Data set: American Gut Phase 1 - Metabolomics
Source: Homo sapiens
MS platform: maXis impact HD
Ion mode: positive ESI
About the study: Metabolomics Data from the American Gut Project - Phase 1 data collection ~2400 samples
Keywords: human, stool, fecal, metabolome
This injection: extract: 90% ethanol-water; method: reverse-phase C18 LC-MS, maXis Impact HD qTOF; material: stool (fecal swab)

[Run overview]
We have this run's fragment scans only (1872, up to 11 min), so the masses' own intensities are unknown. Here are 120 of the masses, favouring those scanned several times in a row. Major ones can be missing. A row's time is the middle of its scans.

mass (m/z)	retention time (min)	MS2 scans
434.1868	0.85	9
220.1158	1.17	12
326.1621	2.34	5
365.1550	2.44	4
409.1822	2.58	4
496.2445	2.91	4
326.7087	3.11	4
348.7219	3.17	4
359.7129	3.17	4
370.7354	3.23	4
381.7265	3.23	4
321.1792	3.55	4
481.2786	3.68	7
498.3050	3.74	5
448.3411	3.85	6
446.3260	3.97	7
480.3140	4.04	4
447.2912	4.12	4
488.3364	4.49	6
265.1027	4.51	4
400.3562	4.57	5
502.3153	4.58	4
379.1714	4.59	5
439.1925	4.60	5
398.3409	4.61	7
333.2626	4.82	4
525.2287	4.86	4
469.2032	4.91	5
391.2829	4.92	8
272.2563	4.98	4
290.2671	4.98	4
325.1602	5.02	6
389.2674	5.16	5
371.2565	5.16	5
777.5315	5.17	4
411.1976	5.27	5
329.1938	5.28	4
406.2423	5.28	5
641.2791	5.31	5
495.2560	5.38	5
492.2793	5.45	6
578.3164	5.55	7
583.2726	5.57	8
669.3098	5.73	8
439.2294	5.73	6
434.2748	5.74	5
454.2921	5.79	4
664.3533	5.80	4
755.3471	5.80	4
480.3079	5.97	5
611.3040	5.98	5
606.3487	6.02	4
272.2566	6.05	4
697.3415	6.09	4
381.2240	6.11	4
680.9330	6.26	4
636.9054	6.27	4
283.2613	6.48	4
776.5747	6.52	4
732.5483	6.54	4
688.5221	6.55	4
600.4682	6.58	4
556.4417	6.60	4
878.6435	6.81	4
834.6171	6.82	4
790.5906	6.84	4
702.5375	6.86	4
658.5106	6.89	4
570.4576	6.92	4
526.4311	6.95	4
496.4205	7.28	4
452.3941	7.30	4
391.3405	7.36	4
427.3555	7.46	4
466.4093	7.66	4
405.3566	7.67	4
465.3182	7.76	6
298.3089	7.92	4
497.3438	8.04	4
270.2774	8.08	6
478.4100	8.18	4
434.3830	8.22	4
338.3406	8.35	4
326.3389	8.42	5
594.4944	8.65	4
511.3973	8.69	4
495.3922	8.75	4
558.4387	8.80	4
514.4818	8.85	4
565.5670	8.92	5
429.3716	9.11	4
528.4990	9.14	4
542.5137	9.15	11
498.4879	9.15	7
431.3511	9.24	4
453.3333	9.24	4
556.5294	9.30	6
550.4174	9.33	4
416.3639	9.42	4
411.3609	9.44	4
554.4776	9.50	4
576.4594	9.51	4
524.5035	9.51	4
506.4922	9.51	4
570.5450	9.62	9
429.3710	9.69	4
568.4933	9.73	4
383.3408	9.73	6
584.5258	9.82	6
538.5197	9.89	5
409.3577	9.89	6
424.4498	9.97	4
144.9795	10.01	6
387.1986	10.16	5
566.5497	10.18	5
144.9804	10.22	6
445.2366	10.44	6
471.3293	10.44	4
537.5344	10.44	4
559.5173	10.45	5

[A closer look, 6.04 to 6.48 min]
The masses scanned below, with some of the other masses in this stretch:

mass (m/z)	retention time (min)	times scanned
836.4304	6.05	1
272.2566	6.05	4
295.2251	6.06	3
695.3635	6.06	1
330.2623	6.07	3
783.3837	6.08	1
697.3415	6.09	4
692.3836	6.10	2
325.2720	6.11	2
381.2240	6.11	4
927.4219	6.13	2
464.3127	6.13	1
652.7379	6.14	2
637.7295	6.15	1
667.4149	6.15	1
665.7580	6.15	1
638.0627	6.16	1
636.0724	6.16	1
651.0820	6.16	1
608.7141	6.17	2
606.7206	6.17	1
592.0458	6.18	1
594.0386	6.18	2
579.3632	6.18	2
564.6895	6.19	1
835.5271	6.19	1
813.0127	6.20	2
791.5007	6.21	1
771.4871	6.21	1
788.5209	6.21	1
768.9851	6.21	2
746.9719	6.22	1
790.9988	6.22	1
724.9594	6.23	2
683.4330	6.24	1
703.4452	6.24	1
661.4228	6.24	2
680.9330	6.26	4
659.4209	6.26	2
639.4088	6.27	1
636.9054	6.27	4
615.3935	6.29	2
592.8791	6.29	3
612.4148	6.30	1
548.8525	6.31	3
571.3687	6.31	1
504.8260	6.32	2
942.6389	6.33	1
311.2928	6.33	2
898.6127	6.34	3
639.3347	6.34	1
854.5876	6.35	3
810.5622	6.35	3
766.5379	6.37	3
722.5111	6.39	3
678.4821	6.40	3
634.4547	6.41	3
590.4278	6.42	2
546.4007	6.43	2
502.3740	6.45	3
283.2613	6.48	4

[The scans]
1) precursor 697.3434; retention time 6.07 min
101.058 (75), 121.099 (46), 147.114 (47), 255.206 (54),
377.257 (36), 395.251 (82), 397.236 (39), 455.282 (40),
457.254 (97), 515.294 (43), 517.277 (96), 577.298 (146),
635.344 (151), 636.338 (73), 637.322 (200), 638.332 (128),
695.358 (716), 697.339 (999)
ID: Best ion formula, uncertain: C33H54NaO14+. This scan alone may not settle the call.

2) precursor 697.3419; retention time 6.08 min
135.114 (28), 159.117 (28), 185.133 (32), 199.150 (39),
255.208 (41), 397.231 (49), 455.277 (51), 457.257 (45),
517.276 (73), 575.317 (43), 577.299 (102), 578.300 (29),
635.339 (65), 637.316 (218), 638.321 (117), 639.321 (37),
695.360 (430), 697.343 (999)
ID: Best ion formula, uncertain: C33H54NaO14+. This scan alone may not settle the call.

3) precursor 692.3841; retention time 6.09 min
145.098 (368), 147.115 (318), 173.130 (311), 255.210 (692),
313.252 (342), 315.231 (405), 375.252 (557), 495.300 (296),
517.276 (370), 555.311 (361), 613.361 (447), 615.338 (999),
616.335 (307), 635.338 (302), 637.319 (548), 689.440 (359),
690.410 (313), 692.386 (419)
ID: Best ion formula, uncertain: C33H58NO14+. This scan alone may not settle the call.

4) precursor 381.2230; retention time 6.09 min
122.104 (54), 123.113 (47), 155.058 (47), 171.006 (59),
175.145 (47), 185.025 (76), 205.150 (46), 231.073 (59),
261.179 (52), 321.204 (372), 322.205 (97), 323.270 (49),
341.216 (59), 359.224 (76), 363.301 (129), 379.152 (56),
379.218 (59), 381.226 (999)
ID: Best ion formula, uncertain: C19H34NaO6+. This scan alone may not settle the call.

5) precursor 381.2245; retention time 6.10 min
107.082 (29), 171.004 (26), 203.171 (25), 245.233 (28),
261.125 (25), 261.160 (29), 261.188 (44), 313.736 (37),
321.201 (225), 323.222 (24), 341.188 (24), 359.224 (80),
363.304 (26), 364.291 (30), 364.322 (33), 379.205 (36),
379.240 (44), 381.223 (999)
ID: Best ion formula, uncertain: C19H34NaO6+. This scan alone may not settle the call.

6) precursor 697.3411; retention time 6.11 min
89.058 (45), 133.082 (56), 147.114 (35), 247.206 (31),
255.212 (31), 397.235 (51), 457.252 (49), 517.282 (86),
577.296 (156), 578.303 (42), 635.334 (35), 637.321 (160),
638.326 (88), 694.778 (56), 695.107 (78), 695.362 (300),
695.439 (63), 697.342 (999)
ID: Best ion formula, uncertain: C33H54NaO14+. This scan alone may not settle the call.
Peak assignments:
247.206 C17H27O+
397.235 C23H34NaO4+
457.252 C25H38NaO6+
517.282 C22H45O13+ loss of C11H9NaO
578.303 C29H47NaO10+•
697.342 precursor

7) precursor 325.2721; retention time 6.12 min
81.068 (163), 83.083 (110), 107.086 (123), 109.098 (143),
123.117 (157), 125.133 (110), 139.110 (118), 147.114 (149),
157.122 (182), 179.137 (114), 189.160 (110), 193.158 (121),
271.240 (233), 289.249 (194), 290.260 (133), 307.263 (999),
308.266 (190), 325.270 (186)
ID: Best ion formula, uncertain: C20H37O3+.
Peak assignments:
123.117 C9H15+
125.133 C9H17+
157.122 C9H17O2+ loss of C11H20O
193.158 C13H21O+ loss of C7H16O2
271.240 C20H31+ loss of 3 H2O
290.260 C20H34O+•
307.263 C20H35O2+ loss of H2O

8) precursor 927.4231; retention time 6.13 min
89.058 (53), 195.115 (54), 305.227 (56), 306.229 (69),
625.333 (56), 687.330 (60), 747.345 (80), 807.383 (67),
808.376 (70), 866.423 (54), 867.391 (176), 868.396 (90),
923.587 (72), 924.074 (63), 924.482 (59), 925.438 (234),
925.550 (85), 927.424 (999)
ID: Best ion formula, uncertain: C43H68NaO20+. This scan alone may not settle the call.

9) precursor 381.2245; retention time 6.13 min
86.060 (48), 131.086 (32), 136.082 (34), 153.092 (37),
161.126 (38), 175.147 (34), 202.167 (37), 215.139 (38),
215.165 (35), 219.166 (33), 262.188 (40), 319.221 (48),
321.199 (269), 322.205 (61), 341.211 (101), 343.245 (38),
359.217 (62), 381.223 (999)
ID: Best ion formula, uncertain: C19H34NaO6+. This scan alone may not settle the call.

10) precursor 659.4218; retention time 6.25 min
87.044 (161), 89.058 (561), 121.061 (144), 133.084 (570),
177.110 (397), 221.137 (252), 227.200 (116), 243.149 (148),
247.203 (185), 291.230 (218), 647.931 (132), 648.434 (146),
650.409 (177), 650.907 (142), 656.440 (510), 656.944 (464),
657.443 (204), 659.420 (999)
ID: Low-mass fragments fit 87.044 C4H7O2+.

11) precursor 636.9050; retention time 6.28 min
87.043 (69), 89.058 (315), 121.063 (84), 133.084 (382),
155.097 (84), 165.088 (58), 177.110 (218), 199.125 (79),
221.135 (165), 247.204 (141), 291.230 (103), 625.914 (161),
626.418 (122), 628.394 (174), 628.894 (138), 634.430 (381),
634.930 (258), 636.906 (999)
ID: Unassigned.

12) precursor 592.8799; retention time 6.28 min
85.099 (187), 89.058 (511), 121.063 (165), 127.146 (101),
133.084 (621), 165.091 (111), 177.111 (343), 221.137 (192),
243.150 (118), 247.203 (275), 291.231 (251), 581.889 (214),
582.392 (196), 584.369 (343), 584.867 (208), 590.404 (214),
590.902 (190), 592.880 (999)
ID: No annotation.

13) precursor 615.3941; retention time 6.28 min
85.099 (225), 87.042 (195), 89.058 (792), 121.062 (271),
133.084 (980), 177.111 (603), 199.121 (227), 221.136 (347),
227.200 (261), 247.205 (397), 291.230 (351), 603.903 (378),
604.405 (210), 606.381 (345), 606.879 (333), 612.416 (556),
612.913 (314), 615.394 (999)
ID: Best ion formula, uncertain: C29H59O13+. This scan alone may not settle the call. Some main peaks are unassigned, so the spectrum may be mixed.

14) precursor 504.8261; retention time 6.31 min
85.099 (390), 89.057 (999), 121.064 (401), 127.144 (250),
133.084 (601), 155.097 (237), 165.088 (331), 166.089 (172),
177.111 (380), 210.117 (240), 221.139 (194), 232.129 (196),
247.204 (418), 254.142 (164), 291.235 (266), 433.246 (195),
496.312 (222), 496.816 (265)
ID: No confident match or formula.

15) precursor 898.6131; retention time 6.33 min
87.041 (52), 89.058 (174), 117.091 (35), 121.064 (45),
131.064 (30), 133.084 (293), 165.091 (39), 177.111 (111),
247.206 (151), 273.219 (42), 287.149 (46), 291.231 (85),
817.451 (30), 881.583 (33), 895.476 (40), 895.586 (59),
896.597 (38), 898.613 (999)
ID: C45H88NO16+; most likely C45H84O16 as [M+NH4]+. No structure assigned.

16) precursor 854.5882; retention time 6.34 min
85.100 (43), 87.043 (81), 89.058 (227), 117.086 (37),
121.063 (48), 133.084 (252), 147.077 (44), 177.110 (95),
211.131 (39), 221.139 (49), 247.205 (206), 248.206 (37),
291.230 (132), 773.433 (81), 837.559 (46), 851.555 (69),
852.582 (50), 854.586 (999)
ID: Best ion formula, uncertain: C43H84NO15+. This scan alone may not settle the call.

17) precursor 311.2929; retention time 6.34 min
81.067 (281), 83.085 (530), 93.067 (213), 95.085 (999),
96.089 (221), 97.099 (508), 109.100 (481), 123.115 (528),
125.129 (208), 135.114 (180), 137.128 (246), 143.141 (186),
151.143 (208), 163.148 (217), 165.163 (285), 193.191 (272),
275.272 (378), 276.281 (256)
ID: Best ion formula, uncertain: C20H39O2+.

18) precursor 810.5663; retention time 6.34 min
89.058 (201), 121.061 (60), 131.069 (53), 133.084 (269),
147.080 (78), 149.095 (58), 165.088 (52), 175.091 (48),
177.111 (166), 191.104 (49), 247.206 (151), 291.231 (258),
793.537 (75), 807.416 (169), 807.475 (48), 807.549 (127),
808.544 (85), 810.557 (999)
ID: Best ion formula, uncertain: C45H81NO9P+. This scan alone may not settle the call.

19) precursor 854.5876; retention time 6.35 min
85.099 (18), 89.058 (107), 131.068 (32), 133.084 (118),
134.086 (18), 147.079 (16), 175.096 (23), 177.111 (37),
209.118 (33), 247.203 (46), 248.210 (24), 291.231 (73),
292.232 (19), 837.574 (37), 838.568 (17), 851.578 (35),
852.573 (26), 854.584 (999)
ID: Best ion formula, uncertain: C43H84NO15+. This scan alone may not settle the call.

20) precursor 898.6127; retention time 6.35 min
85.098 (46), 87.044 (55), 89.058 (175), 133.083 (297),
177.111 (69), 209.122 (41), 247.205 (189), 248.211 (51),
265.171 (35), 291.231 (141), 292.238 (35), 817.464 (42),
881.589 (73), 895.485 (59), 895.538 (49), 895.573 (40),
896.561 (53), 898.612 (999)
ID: Best ion formula, uncertain: C45H88NO16+. This scan alone may not settle the call.

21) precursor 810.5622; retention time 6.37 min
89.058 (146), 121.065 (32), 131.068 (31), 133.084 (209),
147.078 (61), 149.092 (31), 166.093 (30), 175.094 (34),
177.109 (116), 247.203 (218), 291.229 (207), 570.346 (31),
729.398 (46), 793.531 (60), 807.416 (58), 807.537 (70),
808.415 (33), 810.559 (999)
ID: Best ion formula, uncertain: C41H80NO14+. This scan alone may not settle the call.

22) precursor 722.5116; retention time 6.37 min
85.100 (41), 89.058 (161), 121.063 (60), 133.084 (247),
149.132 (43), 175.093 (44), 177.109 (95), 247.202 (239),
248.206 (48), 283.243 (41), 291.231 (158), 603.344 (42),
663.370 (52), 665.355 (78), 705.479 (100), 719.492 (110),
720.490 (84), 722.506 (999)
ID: Low-mass fragments fit 149.132 C11H17+, 85.100 C6H13+.

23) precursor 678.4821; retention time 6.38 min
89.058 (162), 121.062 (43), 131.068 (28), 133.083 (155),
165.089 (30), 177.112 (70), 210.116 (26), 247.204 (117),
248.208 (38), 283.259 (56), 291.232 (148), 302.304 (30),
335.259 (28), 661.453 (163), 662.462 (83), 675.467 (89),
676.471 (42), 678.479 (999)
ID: Composition C35H68NO11+; not identified further. This scan alone may not settle the call.

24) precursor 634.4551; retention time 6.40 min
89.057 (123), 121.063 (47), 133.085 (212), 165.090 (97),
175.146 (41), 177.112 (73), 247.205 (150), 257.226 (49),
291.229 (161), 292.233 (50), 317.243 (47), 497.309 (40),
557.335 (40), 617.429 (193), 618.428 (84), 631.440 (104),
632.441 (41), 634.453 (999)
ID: Composition C33H64NO10+; not identified further. This scan alone may not settle the call.

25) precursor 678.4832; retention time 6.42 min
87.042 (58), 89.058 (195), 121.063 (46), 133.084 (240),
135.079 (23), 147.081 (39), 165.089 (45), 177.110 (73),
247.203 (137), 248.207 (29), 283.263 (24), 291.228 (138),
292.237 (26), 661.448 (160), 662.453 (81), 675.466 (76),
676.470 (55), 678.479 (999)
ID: Best ion formula, uncertain: C35H68NO11+. This scan alone may not settle the call.

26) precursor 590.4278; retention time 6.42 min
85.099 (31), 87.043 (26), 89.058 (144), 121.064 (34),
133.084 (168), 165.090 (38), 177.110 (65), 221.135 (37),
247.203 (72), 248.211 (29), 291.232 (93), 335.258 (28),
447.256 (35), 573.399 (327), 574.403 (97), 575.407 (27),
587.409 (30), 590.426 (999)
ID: Composition C31H60NO9+; not identified further. This scan alone may not settle the call.

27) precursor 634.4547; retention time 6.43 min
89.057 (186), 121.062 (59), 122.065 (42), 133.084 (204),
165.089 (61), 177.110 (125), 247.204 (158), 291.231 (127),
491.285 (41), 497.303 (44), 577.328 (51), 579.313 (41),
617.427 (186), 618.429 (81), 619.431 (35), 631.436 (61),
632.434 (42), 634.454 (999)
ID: Composition C33H64NO10+; not identified further.

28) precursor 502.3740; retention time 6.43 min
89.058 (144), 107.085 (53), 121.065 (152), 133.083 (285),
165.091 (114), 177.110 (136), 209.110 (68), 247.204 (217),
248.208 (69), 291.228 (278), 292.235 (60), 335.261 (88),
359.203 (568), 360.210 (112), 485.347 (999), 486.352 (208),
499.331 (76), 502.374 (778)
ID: Composition C27H52NO7+; not identified further. This scan alone may not settle the call.

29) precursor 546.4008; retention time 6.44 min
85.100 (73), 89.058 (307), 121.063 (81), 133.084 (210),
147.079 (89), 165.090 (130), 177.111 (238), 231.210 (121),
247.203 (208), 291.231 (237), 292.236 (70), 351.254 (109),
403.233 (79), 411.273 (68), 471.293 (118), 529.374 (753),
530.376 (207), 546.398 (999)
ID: C29H56NO8+; most likely C29H52O8 as [M+NH4]+. No structure assigned. This scan alone may not settle the call.
Peak assignments:
85.100 C6H13+
165.090 C10H13O2+
231.210 C17H27+
291.231 C19H31O2+
403.233 C20H35O8+ loss of C9H21N
529.374 C29H53O8+ loss of NH3
546.398 precursor
Chance of each structure for C29H52O8 [M+NH4]+:
CCCCCCCCCc1ccc(OCCOCCOCCOCCOCCOCCOCCO)cc1 (0.31)
CCCCCCCCCc1ccccc1OCCOCCOCCOCCOCCOCCOCCO (0.04)
other (0.65)

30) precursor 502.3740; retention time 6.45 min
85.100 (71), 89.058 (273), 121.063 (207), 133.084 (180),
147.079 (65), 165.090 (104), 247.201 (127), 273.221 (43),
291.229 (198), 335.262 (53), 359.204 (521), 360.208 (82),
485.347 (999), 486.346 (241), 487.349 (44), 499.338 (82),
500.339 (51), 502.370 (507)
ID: Composition C27H52NO7+; not identified further. This scan alone may not settle the call.
Peak assignments:
147.079 C10H11O+
165.090 C10H13O2+
273.221 C19H29O+
359.204 C18H31O7+ loss of C9H21N
485.347 C27H49O7+ loss of NH3
502.370 precursor
Chance of each structure for C27H48O7 [M+NH4]+:
CCCCCCCCCc1ccc(OCCOCCOCCOCCOCCOCCO)cc1 (0.31)
CCCCCCCCCc1ccccc1OCCOCCOCCOCCOCCOCCO (0.04)
other (0.65)

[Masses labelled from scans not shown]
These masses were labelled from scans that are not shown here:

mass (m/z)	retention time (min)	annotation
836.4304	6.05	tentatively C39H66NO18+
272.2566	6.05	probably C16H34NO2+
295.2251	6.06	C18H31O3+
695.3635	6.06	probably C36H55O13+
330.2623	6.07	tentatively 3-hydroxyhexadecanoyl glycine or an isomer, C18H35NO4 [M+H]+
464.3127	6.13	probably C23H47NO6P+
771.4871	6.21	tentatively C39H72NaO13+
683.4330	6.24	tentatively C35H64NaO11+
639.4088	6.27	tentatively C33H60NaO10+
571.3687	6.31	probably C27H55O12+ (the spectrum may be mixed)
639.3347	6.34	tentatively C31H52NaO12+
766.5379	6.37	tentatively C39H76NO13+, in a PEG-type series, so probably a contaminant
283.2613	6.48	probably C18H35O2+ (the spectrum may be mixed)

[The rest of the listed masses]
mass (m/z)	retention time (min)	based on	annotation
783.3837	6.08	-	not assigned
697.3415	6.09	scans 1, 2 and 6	tentatively C33H54NaO14+
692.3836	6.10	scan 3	tentatively C33H58NO14+
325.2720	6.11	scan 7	tentatively C20H37O3+
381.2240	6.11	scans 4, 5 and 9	tentatively C19H34NaO6+
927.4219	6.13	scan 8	tentatively C43H68NaO20+
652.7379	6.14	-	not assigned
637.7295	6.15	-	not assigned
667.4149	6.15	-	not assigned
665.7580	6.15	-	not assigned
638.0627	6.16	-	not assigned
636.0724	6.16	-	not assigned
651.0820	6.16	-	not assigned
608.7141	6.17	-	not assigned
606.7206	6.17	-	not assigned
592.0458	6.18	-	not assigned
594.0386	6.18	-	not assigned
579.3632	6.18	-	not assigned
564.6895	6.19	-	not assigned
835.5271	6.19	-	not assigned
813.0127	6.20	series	likely a PEG-type polymer or detergent, in a series with steps of C2H4O
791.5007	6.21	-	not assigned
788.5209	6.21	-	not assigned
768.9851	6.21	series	likely a PEG-type polymer or detergent, in a series with steps of C2H4O
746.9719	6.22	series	likely a PEG-type polymer or detergent, in a series with steps of C2H4O
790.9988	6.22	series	likely a PEG-type polymer or detergent, in a series with steps of C2H4O
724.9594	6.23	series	likely a PEG-type polymer or detergent, in a series with steps of C2H4O
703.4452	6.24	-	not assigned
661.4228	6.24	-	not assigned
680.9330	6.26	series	likely a PEG-type polymer or detergent, in a series with steps of C2H4O
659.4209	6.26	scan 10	not assigned
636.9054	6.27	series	likely a PEG-type polymer or detergent, in a series with steps of C2H4O
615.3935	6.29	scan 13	tentatively C29H59O13+ (the spectrum may be mixed)
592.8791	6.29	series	likely a PEG-type polymer or detergent, in a series with steps of C2H4O
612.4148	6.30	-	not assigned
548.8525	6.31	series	likely a PEG-type polymer or detergent, in a series with steps of C2H4O
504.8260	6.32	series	likely a PEG-type polymer or detergent, in a series with steps of C2H4O
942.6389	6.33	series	likely a PEG-type polymer or detergent, in a series with steps of C2H4O
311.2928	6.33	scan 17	tentatively C20H39O2+
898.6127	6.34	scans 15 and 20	probably C45H84O16 [M+NH4]+, in a PEG-type series, so probably a contaminant
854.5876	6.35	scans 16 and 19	tentatively C43H84NO15+, in a PEG-type series, so probably a contaminant
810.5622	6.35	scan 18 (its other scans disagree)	tentatively C45H81NO9P+, in a PEG-type series, so probably a contaminant
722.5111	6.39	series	likely a PEG-type polymer or detergent, in a series with steps of C2H4O
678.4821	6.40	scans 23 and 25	probably C35H68NO11+, in a PEG-type series, so probably a contaminant
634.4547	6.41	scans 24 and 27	probably C33H64NO10+, in a PEG-type series, so probably a contaminant
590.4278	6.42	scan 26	probably C31H60NO9+, in a PEG-type series, so probably a contaminant
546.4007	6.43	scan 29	probably C29H52O8 [M+NH4]+, in a PEG-type series, so probably a contaminant
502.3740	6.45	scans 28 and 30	probably C27H52NO7+, in a PEG-type series, so probably a contaminant